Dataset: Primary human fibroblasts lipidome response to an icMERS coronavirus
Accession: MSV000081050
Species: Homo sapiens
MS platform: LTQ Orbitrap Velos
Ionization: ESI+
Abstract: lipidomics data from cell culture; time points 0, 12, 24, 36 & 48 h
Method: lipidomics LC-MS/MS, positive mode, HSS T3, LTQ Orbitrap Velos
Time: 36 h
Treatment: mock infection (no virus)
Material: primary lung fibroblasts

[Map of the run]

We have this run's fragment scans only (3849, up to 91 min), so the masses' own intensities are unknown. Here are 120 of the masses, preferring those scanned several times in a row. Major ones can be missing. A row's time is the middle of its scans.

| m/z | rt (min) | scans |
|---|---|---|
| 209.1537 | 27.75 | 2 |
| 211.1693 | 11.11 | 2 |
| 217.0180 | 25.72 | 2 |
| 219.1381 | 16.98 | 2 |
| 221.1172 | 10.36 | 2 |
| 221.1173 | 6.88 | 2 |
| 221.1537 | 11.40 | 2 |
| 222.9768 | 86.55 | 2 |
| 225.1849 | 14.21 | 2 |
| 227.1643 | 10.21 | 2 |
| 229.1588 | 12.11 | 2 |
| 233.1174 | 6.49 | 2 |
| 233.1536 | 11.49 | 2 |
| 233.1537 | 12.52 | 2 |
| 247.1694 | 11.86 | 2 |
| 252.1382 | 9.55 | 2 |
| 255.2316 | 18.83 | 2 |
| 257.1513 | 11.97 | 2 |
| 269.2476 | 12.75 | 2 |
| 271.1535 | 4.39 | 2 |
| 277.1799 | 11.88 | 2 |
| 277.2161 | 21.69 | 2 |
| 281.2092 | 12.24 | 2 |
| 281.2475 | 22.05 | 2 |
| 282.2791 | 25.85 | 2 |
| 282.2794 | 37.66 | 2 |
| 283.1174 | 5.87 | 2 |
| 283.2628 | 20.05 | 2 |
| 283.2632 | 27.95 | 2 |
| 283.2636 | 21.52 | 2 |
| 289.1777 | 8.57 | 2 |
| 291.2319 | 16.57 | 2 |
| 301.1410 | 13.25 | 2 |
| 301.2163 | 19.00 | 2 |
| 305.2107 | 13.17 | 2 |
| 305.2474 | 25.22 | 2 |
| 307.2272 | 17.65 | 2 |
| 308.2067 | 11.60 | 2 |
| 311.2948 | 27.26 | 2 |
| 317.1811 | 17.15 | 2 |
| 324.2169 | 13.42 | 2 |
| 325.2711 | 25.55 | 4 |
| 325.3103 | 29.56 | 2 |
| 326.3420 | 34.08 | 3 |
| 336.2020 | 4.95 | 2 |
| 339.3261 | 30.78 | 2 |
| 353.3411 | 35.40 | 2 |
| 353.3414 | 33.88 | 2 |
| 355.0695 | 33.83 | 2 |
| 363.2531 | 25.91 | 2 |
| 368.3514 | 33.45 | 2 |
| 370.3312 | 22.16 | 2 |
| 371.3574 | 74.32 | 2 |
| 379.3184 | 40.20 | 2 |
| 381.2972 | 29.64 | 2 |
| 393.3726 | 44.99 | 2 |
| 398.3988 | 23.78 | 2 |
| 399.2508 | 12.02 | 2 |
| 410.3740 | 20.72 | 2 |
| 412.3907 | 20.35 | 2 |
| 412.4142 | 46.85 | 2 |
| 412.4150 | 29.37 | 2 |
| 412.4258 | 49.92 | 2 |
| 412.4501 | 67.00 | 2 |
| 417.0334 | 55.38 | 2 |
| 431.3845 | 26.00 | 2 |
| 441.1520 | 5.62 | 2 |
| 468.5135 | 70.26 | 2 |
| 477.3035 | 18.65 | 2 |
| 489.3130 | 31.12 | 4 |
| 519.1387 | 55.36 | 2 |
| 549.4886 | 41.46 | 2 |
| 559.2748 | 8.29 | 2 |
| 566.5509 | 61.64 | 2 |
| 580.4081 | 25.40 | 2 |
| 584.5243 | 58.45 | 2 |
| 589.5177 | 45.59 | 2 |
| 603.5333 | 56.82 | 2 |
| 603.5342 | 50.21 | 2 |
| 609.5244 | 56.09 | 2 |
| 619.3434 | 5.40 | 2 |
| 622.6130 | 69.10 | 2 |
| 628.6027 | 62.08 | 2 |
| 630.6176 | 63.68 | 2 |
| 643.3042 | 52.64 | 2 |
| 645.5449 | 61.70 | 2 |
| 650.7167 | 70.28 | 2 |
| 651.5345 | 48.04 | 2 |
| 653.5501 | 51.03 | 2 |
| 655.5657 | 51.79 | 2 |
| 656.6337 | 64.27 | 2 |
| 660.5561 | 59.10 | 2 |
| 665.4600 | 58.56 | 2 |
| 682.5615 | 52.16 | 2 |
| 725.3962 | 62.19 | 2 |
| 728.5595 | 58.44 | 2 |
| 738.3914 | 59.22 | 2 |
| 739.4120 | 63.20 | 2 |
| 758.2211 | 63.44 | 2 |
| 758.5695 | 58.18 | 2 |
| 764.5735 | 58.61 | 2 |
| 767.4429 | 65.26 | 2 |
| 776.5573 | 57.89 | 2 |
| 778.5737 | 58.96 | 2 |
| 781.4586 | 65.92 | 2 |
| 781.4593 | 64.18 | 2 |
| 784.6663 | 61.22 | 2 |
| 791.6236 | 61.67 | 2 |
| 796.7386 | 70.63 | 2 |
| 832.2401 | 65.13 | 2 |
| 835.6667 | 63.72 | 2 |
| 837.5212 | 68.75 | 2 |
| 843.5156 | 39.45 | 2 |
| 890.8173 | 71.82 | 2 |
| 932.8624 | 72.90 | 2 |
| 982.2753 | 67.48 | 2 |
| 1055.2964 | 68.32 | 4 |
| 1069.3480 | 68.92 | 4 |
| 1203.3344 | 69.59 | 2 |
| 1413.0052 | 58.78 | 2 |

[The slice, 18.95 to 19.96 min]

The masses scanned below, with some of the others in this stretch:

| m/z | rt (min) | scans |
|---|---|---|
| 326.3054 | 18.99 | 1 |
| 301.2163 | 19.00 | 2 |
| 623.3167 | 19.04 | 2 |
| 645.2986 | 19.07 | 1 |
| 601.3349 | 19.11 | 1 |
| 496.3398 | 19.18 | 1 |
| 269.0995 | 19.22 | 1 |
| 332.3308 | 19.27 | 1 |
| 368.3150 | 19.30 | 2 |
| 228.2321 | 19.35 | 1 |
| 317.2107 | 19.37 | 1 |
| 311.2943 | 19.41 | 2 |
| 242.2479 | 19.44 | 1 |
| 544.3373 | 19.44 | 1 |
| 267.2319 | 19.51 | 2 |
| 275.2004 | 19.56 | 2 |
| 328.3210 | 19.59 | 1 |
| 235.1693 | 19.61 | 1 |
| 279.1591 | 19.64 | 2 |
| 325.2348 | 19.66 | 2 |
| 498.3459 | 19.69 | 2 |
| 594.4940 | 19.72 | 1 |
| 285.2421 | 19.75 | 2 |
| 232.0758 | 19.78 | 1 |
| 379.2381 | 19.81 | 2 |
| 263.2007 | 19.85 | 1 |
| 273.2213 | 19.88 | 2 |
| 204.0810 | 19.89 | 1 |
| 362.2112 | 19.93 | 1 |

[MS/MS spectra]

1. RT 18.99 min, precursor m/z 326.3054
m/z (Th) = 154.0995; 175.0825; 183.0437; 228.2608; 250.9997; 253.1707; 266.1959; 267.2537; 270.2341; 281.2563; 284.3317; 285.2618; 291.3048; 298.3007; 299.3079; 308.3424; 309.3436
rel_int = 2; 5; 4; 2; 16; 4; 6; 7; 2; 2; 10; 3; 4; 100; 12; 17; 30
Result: Ion formula probably C20H40NO2+. Much of the strong signal is not assigned to this ion.

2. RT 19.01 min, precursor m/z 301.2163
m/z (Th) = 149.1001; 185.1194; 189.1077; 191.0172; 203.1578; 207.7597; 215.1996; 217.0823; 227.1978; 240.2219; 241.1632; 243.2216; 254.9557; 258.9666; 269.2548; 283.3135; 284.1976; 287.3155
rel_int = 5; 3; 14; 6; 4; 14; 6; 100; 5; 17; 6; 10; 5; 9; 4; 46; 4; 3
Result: The ion is C20H29O2+. This scan alone may not settle the call. Much of the strong signal is not assigned to this ion.

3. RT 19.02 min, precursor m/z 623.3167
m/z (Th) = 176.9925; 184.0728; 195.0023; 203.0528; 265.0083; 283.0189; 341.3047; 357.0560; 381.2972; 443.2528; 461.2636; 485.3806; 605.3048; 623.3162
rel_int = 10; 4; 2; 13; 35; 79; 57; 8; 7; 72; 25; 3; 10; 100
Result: A weak lead: LPI 18:0, C27H53O12P, [M+Na]+.
Assigned peaks:
- 176.9925 C3H7NaO5P+
- 203.0528 C6H12NaO6+
- 265.0083 C6H11NaO8P+
- 283.0189 C6H13NaO9P+
- 341.3047 C21H41O3+
- 357.0560 C9H19NaO11P+
- 381.2972 C21H42NaO4+
- 443.2528 C21H41NaO6P+
- 461.2636 C21H43NaO7P+
- 605.3048 C27H51NaO11P+
- 623.3162 precursor

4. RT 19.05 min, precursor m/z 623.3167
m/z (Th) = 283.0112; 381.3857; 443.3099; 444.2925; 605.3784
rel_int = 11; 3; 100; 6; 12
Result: The ion is C27H53NaO12P+. This scan alone may not settle the call.

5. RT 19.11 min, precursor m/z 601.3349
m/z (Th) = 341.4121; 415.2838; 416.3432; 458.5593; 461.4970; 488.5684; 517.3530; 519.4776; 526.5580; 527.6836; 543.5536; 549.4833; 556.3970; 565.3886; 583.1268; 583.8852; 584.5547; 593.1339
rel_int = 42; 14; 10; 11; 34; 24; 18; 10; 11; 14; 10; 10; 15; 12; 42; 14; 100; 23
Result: Elutes with scan 3, and together they fit one molecule, C27H53O12P, as [M+Na]+ there and [M+H]+ here. The ion is then C27H54O12P+.

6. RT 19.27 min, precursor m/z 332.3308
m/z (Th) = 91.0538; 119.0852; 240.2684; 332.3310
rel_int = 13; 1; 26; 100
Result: Likely Benzyl-dimethyl-tetradecylammonium, CCCCCCCCCCCCCC[N+](C)(C)Cc1ccccc1 or a close isomer (C23H42N, [M]+). Class: Benzene and substituted derivatives.
Assigned peaks:
- 91.0538 C7H7+
- 240.2684 C16H34N+
- 332.3310 precursor

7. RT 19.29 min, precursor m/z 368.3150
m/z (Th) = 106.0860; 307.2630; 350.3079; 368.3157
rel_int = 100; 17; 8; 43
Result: A weak lead: FA 18:2 amide of diethanolamine, C22H41NO3, [M+H]+.
Assigned peaks:
- 106.0860 C4H12NO2+
- 307.2630 C20H35O2+
- 368.3157 precursor

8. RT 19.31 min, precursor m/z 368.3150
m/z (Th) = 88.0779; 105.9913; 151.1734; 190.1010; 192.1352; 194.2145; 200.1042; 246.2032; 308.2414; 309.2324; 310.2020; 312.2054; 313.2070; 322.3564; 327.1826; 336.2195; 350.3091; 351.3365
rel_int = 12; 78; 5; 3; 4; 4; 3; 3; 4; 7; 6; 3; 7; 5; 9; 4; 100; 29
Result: The ion is C22H42NO3+. This scan alone may not settle the call.

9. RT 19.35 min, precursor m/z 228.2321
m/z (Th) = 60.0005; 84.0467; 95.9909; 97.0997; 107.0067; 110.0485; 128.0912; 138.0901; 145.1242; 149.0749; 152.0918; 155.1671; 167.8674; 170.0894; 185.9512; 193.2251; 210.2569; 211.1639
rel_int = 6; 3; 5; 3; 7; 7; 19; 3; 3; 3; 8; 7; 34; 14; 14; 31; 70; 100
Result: Ion formula probably C14H30NO+. This scan alone may not settle the call. Much of the strong signal is not assigned to this ion.

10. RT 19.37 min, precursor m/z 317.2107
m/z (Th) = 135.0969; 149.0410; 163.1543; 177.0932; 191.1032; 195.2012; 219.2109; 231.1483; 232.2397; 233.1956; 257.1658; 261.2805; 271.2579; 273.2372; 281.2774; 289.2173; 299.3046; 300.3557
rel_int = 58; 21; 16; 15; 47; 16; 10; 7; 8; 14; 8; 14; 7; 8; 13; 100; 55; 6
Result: Ion formula probably C20H29O3+. Much of the strong signal is not assigned to this ion.

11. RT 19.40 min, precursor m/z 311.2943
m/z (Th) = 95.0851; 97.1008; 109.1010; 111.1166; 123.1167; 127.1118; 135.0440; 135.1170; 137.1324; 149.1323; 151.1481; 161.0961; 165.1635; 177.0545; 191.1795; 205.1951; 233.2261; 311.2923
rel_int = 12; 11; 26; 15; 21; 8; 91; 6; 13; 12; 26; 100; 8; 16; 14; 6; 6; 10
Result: C20H39O2+; most likely C20H38O2 as [M+H]+. No structure assigned.

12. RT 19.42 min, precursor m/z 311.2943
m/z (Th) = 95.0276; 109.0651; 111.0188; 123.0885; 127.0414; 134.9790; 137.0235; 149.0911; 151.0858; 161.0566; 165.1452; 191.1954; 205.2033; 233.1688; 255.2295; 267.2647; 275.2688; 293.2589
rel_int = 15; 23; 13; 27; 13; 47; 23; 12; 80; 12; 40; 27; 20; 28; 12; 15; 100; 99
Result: Ion formula probably C20H39O2+. Much of the strong signal is not assigned to this ion.

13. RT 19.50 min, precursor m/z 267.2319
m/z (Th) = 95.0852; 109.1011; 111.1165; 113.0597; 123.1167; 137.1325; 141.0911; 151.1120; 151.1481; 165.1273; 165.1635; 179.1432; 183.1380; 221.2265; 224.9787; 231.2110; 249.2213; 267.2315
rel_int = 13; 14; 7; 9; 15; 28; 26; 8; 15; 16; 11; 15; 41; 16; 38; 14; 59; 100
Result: C17H31O2+; most likely C17H30O2 as [M+H]+. No structure assigned.
Assigned peaks:
- 95.0852 C7H11+
- 109.1011 C8H13+
- 111.1165 C8H15+
- 113.0597 C6H9O2+
- 123.1167 C9H15+
- 137.1325 C10H17+
- 141.0911 C8H13O2+
- 151.1120 C10H15O+
- 151.1481 C11H19+
- 165.1273 C11H17O+
- 165.1635 C12H21+
- 179.1432 C12H19O+
- 183.1380 C11H19O2+
- 221.2265 C16H29+
- 231.2110 C17H27+
- 249.2213 C17H29O+
- 267.2315 precursor
Structure candidates for C17H30O2 [M+H]+, most likely first:
- 4-dodecyl-2-methyl-2H-furan-5-one, CCCCCCCCCCCCC1=CC(C)OC1=O: 22%
- Capensifuranone, CCCC(C)CC(C)CC(C)C1OC(=O)C(C)=C1C: 7%
- 2-heptyl-4-hexyl-2H-furan-5-one, CCCCCCCC1C=C(CCCCCC)C(=O)O1: 6%
- not listed: 65%

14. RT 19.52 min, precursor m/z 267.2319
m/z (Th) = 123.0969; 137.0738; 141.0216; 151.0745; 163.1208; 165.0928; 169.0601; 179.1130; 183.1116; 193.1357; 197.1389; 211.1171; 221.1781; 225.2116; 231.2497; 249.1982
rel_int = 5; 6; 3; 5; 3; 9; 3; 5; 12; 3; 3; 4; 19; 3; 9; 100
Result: The ion is C17H31O2+. This scan alone may not settle the call. Much of the strong signal is not assigned to this ion.

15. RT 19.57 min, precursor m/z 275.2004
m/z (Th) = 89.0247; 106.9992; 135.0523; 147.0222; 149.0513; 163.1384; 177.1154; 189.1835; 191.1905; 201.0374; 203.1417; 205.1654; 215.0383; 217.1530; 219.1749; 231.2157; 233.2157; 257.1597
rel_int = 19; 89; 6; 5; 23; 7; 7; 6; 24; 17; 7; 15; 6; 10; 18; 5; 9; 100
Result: The ion is C18H27O2+. This scan alone may not settle the call. Much of the strong signal is not assigned to this ion.

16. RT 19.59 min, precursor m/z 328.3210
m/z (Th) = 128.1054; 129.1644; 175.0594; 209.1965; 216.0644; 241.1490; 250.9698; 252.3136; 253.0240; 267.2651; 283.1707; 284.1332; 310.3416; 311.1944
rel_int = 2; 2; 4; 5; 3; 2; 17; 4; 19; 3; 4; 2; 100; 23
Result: Ion formula probably C20H42NO2+. Much of the strong signal is not assigned to this ion.

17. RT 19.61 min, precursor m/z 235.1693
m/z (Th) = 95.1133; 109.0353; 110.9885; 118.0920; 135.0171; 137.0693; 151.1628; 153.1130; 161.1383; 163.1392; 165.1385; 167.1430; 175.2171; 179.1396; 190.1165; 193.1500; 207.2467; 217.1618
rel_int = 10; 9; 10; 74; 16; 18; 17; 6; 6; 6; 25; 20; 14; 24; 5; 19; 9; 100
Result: Ion formula probably C15H23O2+. Much of the strong signal is not assigned to this ion.

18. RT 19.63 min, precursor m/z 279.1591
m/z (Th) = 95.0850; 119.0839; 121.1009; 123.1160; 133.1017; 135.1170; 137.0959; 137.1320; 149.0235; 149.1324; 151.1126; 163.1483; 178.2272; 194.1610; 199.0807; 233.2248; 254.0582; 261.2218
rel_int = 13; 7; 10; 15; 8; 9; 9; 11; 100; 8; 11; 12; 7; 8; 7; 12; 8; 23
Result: C16H23O4+; most likely C16H22O4 as [M+H]+. No structure assigned. Class: Benzene and substituted derivatives.
Assigned peaks:
- 95.0850 C7H11+
- 121.1009 C9H13+
- 123.1160 C9H15+
- 133.1017 C10H13+
- 135.1170 C10H15+
- 137.0959 C9H13O+
- 137.1320 C10H17+
- 149.0235 C8H5O3+
- 149.1324 C11H17+
- 151.1126 C10H15O+
- 163.1483 C12H19+
Structure candidates for C16H22O4 [M+H]+, most likely first:
- Dibutyl phthalate, CCCCOC(=O)c1ccccc1C(=O)OCCCC: 13%
- Octyl hydrogen phthalate, CCCCCCCCOC(=O)c1ccccc1C(=O)O: 3%
- not listed: 84%

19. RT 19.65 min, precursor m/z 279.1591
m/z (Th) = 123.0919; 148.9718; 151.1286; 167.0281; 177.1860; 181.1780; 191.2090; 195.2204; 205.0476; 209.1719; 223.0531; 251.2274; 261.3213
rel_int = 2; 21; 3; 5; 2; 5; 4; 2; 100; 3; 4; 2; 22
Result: The ion is C16H23O4+. This scan alone may not settle the call. Much of the strong signal is not assigned to this ion.

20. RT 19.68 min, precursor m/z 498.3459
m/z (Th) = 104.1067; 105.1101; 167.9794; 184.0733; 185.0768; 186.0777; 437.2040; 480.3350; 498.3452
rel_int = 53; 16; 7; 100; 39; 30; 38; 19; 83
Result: Ion formula probably C24H51NO7P+. The selected precursor is its M+2 isotope peak.

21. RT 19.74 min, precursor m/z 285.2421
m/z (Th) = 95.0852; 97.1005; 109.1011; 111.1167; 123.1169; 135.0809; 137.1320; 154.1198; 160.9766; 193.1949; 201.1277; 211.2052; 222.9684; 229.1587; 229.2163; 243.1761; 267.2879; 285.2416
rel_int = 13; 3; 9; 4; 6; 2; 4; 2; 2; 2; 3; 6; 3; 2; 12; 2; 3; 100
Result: A weak lead: MG 14:0, C17H34O4, [M+H-H2O]+.
Assigned peaks:
- 95.0852 C7H11+
- 97.1005 C7H13+
- 109.1011 C8H13+
- 111.1167 C8H15+
- 123.1169 C9H15+
- 135.0809 C9H11O+
- 137.1320 C10H17+
- 193.1949 C14H25+
- 211.2052 C14H27O+
- 229.2163 C14H29O2+
- 285.2416 precursor

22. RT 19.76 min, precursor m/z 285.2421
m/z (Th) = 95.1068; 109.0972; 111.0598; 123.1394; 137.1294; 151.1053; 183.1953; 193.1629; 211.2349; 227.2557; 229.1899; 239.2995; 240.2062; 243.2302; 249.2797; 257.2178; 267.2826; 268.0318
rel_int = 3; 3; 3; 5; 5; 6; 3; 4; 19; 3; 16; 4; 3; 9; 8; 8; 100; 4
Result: The ion is C17H33O3+. This scan alone may not settle the call. Much of the strong signal is not assigned to this ion.

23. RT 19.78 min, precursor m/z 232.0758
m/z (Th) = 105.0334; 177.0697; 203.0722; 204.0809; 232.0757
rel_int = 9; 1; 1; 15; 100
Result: [M+H-H2O]+ of C16H11NO2; best candidate, uncertain: 2-Cyano-3,3-diphenylacrylic acid, N#CC(C(=O)O)=C(c1ccccc1)c1ccccc1. Class: Benzene and substituted derivatives.
Assigned peaks:
- 105.0334 C7H5O+
- 177.0697 C14H9+
- 204.0809 C15H10N+
- 232.0757 precursor
Structure candidates for C16H11NO2 [M+H-H2O]+, most likely first:
- 2-Cyano-3,3-diphenylacrylic acid, N#CC(C(=O)O)=C(c1ccccc1)c1ccccc1: 50%
- not listed: 50%

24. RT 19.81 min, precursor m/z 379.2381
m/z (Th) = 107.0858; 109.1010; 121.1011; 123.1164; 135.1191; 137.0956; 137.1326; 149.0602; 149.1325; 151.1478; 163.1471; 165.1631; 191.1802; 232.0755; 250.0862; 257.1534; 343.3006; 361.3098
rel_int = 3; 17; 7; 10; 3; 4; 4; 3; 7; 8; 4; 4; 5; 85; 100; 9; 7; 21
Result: Likely Octocrylene, CCCCC(CC)COC(=O)C(C#N)=C(c1ccccc1)c1ccccc1 (C24H27NO2, [M+NH4]+). Class: Benzene and substituted derivatives.
Assigned peaks:
- 109.1010 C8H13+
- 121.1011 C9H13+
- 123.1164 C9H15+
- 149.1325 C11H17+
- 151.1478 C11H19+
- 191.1802 C14H23+
- 250.0862 C16H12NO2+
- 257.1534 C17H21O2+
Structure candidates for C24H27NO2 [M+NH4]+, most likely first:
- Octocrylene, CCCCC(CC)COC(=O)C(C#N)=C(c1ccccc1)c1ccccc1: 72%
- octan-2-yl 2-cyano-3,3-diphenylprop-2-enoate, CCCCCCC(C)OC(=O)C(C#N)=C(c1ccccc1)c1ccccc1: 14%
- octyl 2-cyano-3,3-diphenylprop-2-enoate, CCCCCCCCOC(=O)C(C#N)=C(c1ccccc1)c1ccccc1: 3%
- not listed: 11%

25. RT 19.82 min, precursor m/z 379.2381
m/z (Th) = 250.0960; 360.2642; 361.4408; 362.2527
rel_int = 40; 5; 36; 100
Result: The ion is C24H31N2O2+. This scan alone may not settle the call. Much of the strong signal is not assigned to this ion.

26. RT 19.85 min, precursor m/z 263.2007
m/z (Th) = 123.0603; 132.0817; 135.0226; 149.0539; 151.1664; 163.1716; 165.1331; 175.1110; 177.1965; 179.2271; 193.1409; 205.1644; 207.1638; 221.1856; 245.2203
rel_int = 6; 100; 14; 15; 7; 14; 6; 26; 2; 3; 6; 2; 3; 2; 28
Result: The ion is C17H27O2+. This scan alone may not settle the call. Much of the strong signal is not assigned to this ion.

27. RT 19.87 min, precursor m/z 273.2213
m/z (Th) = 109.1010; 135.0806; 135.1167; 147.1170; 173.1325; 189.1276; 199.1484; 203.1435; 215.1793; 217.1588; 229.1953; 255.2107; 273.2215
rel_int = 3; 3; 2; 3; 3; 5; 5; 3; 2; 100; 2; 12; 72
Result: The ion is C19H29O+.
Assigned peaks:
- 189.1276 C13H17O+
- 199.1484 C15H19+
- 217.1588 C15H21O+
- 255.2107 C19H27+
- 273.2215 precursor

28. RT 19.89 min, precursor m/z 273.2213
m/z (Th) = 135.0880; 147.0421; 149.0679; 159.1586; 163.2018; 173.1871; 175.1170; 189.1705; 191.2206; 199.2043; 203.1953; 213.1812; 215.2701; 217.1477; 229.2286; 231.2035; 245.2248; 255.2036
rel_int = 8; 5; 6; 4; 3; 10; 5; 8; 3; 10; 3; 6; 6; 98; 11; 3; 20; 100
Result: The ion is C19H29O+. This scan alone may not settle the call. Much of the strong signal is not assigned to this ion.

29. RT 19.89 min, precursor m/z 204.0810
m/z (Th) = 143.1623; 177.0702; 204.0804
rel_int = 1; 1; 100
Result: Ion formula probably C15H10N+. This scan alone may not settle the call.

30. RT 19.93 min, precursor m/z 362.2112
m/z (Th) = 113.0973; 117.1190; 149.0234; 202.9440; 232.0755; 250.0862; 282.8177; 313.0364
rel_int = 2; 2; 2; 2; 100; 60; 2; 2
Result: [M+H]+ of C24H27NO2; best candidate, uncertain: Octocrylene, CCCCC(CC)COC(=O)C(C#N)=C(c1ccccc1)c1ccccc1. Class: Benzene and substituted derivatives.
Assigned peaks:
- 232.0755 C16H10NO+
- 250.0862 C16H12NO2+
Structure candidates for C24H27NO2 [M+H]+, most likely first:
- Octocrylene, CCCCC(CC)COC(=O)C(C#N)=C(c1ccccc1)c1ccccc1: 66%
- octyl 2-cyano-3,3-diphenylprop-2-enoate, CCCCCCCCOC(=O)C(C#N)=C(c1ccccc1)c1ccccc1: 4%
- not listed: 30%

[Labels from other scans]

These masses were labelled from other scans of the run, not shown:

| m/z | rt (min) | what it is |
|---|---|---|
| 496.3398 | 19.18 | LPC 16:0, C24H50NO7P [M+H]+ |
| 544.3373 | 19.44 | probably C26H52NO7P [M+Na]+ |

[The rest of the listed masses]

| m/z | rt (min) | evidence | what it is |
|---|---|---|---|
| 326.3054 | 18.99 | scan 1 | tentatively C20H40NO2+ (the spectrum may be mixed) |
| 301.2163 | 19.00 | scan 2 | probably C20H29O2+ (the spectrum may be mixed) |
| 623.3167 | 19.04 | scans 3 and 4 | tentatively LPI 18:0, C27H53O12P [M+Na]+ |
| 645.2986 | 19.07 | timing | probably [M+2Na-H]+ of the molecule that gives 623.3167 (tentatively LPI 18:0) |
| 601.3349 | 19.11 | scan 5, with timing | probably [M+H]+ of the molecule that gives 623.3167 (tentatively LPI 18:0) |
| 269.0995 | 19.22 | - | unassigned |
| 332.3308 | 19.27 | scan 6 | likely Benzyl-dimethyl-tetradecylammonium or an isomer, C23H42N [M]+, usually a lab contaminant |
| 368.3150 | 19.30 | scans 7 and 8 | tentatively FA 18:2 amide of diethanolamine, C22H41NO3 [M+H]+, usually a lab contaminant |
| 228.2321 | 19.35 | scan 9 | tentatively C14H30NO+ (the spectrum may be mixed) |
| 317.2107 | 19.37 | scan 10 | tentatively C20H29O3+ (the spectrum may be mixed) |
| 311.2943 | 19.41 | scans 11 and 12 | probably C20H38O2 [M+H]+ |
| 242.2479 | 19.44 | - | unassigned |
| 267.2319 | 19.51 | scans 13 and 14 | probably C17H30O2 [M+H]+ |
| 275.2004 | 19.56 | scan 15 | probably C18H27O2+ (the spectrum may be mixed) |
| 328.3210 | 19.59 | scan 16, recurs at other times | tentatively C20H42NO2+ (the spectrum may be mixed) (perhaps background, or a peak's tail) |
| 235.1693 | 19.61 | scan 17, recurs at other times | tentatively C15H23O2+ (the spectrum may be mixed) (perhaps background, or a peak's tail) |
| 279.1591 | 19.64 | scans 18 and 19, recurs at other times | probably C16H22O4 [M+H]+ (perhaps background, or a peak's tail) |
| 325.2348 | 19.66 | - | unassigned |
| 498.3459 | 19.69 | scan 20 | perhaps an isotope peak of C24H51NO7P+ |
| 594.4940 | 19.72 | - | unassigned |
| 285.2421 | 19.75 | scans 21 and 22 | tentatively MG 14:0, C17H34O4 [M+H-H2O]+ |
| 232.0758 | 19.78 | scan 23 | tentatively 2-Cyano-3,3-diphenylacrylic acid, C16H11NO2 [M+H-H2O]+ |
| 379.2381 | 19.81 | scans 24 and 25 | likely Octocrylene, C24H27NO2 [M+NH4]+, usually a lab contaminant |
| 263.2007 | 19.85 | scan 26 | probably C17H27O2+ (the spectrum may be mixed) |
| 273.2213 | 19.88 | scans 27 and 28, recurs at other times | C19H29O+ (perhaps background, or a peak's tail) |
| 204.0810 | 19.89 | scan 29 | tentatively C15H10N+ |
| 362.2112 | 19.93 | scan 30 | tentatively Octocrylene, C24H27NO2 [M+H]+, usually a lab contaminant |

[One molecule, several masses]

- At 19.04 min, 3 masses probably come from one molecule, tentatively LPI 18:0 (C27H53O12P): 623.3167 [M+Na]+, 601.3349 [M+H]+ and 645.2986 [M+2Na-H]+.